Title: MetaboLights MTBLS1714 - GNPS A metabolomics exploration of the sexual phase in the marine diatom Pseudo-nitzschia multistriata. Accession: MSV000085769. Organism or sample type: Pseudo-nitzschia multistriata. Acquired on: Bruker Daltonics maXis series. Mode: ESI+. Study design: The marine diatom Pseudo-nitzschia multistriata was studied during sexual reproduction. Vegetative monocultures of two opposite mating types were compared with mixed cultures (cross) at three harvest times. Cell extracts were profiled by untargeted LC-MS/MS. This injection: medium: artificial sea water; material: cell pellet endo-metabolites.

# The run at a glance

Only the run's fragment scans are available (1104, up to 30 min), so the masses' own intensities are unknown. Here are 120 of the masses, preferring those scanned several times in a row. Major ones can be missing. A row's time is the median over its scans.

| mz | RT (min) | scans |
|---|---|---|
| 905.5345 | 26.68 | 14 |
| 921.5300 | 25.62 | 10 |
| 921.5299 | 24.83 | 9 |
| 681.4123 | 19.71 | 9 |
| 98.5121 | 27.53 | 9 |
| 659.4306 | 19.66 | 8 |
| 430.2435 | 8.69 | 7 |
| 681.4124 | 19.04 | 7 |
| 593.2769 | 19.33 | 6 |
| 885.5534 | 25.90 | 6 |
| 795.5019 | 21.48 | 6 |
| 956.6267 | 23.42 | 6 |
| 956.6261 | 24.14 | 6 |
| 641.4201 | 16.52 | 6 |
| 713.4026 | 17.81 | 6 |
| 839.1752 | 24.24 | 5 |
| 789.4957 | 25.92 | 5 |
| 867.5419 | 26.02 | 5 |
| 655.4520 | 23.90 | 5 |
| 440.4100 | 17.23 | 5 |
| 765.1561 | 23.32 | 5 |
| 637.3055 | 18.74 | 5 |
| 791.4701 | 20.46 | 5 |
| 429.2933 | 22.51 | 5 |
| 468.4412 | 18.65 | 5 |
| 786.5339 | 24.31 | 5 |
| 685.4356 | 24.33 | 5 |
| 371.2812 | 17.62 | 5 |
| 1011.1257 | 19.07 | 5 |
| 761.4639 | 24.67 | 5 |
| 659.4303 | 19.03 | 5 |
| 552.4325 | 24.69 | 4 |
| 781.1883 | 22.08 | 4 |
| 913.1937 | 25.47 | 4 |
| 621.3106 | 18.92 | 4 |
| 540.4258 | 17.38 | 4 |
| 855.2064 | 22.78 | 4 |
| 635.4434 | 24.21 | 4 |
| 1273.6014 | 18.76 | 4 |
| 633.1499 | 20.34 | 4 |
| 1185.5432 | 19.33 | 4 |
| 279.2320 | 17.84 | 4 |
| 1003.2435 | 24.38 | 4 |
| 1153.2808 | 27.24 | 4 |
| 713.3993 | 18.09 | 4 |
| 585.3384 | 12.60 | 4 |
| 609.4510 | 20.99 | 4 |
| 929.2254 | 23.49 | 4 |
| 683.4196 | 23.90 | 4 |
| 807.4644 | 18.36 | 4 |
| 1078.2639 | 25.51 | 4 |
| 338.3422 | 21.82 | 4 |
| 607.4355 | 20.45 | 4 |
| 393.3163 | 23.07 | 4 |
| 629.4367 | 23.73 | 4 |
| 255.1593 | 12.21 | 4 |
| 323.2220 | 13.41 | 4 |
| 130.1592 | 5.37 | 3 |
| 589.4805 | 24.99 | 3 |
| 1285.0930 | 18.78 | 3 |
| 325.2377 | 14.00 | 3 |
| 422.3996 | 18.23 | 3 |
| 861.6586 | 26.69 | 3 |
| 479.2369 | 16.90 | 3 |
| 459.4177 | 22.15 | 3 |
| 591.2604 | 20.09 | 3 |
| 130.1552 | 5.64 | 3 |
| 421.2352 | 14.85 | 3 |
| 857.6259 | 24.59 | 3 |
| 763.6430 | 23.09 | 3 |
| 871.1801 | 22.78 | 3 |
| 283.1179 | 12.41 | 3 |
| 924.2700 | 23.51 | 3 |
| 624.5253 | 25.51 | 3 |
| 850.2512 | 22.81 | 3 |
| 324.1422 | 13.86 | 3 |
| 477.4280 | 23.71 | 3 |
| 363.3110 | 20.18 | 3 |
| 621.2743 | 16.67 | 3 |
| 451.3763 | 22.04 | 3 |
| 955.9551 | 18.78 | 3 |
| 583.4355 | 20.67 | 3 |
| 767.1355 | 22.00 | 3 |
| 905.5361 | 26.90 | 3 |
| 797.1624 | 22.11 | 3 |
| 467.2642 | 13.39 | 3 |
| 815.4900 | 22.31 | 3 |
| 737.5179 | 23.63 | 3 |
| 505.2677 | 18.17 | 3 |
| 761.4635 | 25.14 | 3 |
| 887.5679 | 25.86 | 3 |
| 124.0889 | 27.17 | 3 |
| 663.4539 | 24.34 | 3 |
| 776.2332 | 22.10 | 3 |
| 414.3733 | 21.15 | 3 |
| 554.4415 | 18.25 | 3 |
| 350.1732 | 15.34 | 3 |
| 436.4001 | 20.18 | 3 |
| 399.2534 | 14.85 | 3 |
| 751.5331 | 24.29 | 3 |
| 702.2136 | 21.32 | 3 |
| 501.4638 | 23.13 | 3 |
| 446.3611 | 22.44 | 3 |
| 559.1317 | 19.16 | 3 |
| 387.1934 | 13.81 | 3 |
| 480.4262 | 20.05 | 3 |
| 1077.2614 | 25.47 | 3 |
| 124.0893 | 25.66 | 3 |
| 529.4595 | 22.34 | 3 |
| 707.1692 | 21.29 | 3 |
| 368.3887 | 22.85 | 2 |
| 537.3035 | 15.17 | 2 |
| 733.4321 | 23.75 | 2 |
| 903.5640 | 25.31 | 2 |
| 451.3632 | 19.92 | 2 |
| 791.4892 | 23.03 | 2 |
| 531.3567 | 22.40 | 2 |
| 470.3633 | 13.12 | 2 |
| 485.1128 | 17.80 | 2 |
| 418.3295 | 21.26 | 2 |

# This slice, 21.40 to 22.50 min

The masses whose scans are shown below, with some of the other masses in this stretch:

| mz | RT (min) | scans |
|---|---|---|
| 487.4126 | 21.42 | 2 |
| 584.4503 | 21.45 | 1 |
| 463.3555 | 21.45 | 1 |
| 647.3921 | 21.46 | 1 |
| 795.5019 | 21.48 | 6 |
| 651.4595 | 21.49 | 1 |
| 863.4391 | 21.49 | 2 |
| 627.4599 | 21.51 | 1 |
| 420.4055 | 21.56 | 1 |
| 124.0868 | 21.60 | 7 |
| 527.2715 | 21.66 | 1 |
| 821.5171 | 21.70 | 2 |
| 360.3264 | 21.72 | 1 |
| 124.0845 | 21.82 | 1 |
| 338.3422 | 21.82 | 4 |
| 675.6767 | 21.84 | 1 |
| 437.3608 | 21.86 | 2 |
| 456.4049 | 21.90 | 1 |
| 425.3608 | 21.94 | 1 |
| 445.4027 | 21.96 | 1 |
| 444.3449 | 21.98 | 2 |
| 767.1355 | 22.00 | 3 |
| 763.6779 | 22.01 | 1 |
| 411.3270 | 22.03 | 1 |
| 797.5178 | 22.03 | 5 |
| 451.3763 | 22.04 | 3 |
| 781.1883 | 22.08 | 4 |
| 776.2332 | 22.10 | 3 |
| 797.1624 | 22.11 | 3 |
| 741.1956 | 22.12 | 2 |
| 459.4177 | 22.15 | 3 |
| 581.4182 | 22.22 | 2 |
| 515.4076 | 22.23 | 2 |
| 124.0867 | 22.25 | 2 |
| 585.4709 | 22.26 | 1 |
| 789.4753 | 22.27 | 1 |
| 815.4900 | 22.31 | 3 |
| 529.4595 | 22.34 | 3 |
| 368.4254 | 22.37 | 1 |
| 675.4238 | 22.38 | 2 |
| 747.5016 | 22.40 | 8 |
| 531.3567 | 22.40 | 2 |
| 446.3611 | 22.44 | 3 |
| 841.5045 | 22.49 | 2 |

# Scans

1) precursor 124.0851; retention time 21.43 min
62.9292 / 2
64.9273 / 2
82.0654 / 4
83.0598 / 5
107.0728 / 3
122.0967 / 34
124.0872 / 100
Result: By mass alone: 83.0598 C4H7N2+.

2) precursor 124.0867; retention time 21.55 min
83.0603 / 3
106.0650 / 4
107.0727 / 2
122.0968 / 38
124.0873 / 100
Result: Tentative composition C6H10N3+. The call may need more than this one scan.

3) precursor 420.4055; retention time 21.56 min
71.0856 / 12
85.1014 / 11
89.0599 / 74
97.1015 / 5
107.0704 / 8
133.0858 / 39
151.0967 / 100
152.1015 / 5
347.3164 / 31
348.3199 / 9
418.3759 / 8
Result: [M+NH4]+ of C24H50O4; a weak lead is 2-[2-(2-octadecoxyethoxy)ethoxy]ethanol, CCCCCCCCCCCCCCCCCCOCCOCCOCCO or something close to it. Class: Organooxygen compounds.
Fragment ions:
- 71.0856 C5H11+
- 85.1014 C6H13+
- 97.1015 C7H13+
- 107.0704 C4H11O3+
- 151.0967 C6H15O4+
- 347.3164 C20H43O4+

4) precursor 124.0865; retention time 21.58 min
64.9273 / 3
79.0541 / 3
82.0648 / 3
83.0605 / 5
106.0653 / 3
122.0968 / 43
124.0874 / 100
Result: Tentative composition C6H10N3+. The call may need more than this one scan.

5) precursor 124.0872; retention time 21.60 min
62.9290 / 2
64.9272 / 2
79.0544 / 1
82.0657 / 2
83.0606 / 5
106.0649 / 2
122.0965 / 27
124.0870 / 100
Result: Tentative composition C6H10N3+.

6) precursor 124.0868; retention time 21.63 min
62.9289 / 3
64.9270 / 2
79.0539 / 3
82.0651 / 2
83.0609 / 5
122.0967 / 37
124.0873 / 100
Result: Tentative composition C6H10N3+.

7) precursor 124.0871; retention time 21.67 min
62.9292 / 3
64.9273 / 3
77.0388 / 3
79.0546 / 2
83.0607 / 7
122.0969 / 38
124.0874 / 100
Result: Tentative composition C6H10N3+.

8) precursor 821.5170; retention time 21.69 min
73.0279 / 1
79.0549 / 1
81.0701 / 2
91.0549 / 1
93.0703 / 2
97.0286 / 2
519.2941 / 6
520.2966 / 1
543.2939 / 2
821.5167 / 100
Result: By mass alone: 97.0286 C5H5O2+, 93.0703 C7H9+, 91.0549 C7H7+, 81.0701 C6H9+, 79.0549 C6H7+, 73.0279 C3H5O2+.

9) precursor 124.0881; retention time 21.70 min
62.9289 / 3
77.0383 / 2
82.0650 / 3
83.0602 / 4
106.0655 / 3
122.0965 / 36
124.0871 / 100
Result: By mass alone: 83.0602 C4H7N2+, 82.0650 C5H8N+, 77.0383 C6H5+.

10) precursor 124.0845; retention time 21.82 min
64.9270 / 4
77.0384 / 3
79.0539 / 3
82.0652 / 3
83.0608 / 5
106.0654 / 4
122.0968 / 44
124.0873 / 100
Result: No annotation.

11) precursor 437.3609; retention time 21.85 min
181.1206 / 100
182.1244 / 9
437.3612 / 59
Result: C25H50NaO4+; most likely C25H50O4 as [M+Na]+. No structure assigned.
Fragment ions:
- 181.1206 C9H18NaO2+
- 437.3612 precursor

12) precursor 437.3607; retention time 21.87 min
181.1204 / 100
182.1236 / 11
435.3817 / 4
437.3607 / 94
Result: C25H50NaO4+; most likely C25H50O4 as [M+Na]+. No structure assigned.
Fragment ions:
- 181.1204 C9H18NaO2+
- 437.3607 precursor

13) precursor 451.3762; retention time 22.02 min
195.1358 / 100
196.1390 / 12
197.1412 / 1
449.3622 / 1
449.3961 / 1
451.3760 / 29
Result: C26H52NaO4+; most likely C26H52O4 as [M+Na]+. No structure assigned.
Fragment ions:
- 195.1358 C10H20NaO2+
- 451.3760 precursor

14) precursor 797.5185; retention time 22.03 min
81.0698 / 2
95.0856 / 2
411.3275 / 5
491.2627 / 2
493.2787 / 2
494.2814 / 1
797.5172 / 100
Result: A weak lead: PI 31:0, C40H77O13P, [M+H]+.
Fragment ions:
- 81.0698 C6H9+
- 95.0856 C7H11+
- 411.3275 C28H43O2+
- 491.2627 C20H44O11P+
- 493.2787 C20H46O11P+
- 797.5172 precursor

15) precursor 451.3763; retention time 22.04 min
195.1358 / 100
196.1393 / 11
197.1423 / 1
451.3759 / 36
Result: Tentative composition C26H52NaO4+.
Fragment ions:
- 195.1358 C10H20NaO2+
- 451.3759 precursor

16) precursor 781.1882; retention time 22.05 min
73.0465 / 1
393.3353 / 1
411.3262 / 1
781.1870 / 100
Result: Reads as siloxane background ion. This scan alone may not settle the call.

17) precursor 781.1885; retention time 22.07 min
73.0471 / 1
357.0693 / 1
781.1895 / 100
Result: Reads as siloxane background ion. This scan alone may not settle the call.

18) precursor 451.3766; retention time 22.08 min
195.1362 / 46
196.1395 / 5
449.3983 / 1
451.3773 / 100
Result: C26H52NaO4+; most likely C26H52O4 as [M+Na]+. No structure assigned.
Fragment ions:
- 195.1362 C10H20NaO2+
- 451.3773 precursor

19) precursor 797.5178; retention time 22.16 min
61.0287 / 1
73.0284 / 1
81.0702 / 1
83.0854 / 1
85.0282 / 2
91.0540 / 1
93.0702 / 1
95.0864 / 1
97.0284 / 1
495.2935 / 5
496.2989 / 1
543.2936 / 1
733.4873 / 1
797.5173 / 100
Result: By mass alone: 95.0864 C7H11+, 93.0702 C7H9+, 91.0540 C7H7+, 85.0282 C4H5O2+, 83.0854 C6H11+, 81.0702 C6H9+, 73.0284 C3H5O2+, 61.0287 C2H5O2+.

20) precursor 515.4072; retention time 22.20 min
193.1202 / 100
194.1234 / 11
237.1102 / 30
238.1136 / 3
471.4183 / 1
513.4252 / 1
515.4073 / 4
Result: Tentative formulas, best first: C31H56NaO4+, score 0.09.

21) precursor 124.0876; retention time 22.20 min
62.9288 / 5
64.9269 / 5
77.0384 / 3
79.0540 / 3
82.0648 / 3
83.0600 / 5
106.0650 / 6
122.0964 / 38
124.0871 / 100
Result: Tentative composition C6H10N3+.

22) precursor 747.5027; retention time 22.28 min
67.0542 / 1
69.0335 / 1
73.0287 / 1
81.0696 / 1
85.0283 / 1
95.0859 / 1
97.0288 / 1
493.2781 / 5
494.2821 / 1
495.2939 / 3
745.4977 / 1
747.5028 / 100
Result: Tentative formulas, best first: C43H71O10+, score 0.28. By mass alone: 97.0288 C5H5O2+, 95.0859 C7H11+, 85.0283 C4H5O2+, 81.0696 C6H9+, 73.0287 C3H5O2+, 67.0542 C5H7+.

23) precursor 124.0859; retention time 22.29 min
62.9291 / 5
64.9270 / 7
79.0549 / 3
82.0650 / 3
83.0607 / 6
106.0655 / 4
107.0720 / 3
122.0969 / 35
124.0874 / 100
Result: By mass alone: 83.0607 C4H7N2+, 82.0650 C5H8N+, 79.0549 C6H7+.

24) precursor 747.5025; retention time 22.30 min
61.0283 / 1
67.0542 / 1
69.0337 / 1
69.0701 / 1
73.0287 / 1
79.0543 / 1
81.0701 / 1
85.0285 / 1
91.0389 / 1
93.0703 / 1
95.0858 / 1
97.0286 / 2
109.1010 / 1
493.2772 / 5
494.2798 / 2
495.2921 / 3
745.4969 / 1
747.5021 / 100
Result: Tentative formulas, best first: C41H72NaO10+, score 0.36; C38H71N2O12+, score 0.09. By mass alone: 109.1010 C8H13+, 97.0286 C5H5O2+, 95.0858 C7H11+, 93.0703 C7H9+, 91.0389 C3H7O3+, 85.0285 C4H5O2+, 81.0701 C6H9+, 79.0543 C6H7+, 73.0287 C3H5O2+, 69.0701 C5H9+, 69.0337 C4H5O+, 67.0542 C5H7+, 61.0283 C2H5O2+.

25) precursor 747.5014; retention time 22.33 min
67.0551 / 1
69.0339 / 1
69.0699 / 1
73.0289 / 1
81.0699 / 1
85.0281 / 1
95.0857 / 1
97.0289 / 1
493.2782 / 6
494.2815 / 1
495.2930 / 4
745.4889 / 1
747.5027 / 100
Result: Tentative formulas, best first: C38H71N2O12+, score 0.14. By mass alone: 97.0289 C5H5O2+, 95.0857 C7H11+, 85.0281 C4H5O2+, 81.0699 C6H9+, 73.0289 C3H5O2+, 69.0699 C5H9+, 69.0339 C4H5O+, 67.0551 C5H7+.

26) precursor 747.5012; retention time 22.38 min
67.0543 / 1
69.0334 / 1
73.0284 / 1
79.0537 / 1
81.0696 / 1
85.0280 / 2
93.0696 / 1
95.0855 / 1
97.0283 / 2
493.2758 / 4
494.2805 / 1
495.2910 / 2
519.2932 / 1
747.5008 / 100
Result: Tentative formulas, best first: C38H71N2O12+, score 0.15; C50H67O5+, score 0.09. By mass alone: 95.0855 C7H11+, 93.0696 C7H9+, 85.0280 C4H5O2+, 81.0696 C6H9+, 79.0537 C6H7+, 73.0284 C3H5O2+, 67.0543 C5H7+.

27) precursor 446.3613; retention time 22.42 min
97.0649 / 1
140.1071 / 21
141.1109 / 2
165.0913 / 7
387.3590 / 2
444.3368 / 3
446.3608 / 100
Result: Tentative formulas, best first: C28H48NO3+, score 0.11.

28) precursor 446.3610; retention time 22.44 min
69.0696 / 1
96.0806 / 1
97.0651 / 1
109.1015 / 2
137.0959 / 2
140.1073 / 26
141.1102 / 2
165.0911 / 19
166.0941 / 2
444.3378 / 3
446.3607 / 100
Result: Tentative formulas, best first: C28H48NO3+, score 0.39. By mass alone: 140.1073 C8H14NO+, 109.1015 C8H13+, 97.0651 C6H9O+, 69.0696 C5H9+.

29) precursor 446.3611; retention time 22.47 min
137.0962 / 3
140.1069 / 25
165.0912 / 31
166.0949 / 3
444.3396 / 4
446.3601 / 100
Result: Tentative formulas, best first: C28H48NO3+, score 0.22.

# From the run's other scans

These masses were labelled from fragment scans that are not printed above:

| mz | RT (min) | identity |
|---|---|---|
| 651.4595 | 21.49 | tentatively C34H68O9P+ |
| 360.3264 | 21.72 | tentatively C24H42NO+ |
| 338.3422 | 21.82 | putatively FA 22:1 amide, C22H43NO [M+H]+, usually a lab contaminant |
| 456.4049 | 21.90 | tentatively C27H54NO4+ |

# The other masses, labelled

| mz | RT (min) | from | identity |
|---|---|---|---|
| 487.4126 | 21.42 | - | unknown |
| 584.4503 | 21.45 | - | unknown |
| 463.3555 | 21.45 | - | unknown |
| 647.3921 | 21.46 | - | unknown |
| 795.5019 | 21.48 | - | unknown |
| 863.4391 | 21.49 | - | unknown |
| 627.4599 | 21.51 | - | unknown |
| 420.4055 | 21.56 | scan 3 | tentatively 2-[2-(2-octadecoxyethoxy)ethoxy]ethanol or an isomer, C24H50O4 [M+NH4]+, usually a lab contaminant |
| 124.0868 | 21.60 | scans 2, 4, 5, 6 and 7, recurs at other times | tentatively C6H10N3+ (perhaps background, or a peak's tail) |
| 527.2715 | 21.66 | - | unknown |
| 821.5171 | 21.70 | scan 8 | unknown |
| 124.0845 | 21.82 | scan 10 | unknown |
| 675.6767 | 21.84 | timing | probably [2M+H]+ of the molecule that gives 338.3422 (putatively FA 22:1 amide), usually a lab contaminant |
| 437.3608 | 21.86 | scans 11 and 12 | probably C25H50O4 [M+Na]+ |
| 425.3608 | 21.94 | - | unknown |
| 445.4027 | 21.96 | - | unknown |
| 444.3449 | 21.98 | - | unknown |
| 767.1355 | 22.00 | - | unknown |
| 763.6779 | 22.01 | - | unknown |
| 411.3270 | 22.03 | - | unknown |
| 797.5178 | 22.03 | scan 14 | tentatively PI 31:0, C40H77O13P [M+H]+ |
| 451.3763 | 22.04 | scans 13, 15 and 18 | probably C26H52O4 [M+Na]+ |
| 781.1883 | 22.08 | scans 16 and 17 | probably a siloxane background ion |
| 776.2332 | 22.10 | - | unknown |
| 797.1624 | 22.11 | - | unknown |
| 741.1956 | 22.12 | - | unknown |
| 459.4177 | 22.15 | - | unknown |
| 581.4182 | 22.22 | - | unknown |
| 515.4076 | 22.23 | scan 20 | unknown |
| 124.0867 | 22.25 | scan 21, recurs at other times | tentatively C6H10N3+ (perhaps background, or a peak's tail) |
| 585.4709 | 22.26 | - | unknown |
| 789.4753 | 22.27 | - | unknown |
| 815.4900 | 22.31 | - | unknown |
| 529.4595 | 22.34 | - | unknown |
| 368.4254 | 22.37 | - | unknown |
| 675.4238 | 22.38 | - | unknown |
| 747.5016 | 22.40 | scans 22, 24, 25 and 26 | unknown |
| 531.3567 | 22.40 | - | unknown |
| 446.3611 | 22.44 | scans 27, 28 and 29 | unknown |
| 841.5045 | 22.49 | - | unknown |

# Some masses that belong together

- At 21.82 min, 2 masses probably come from one molecule, putatively FA 22:1 amide (C22H43NO), usually a lab contaminant: 338.3422 [M+H]+ and 675.6767 [2M+H]+.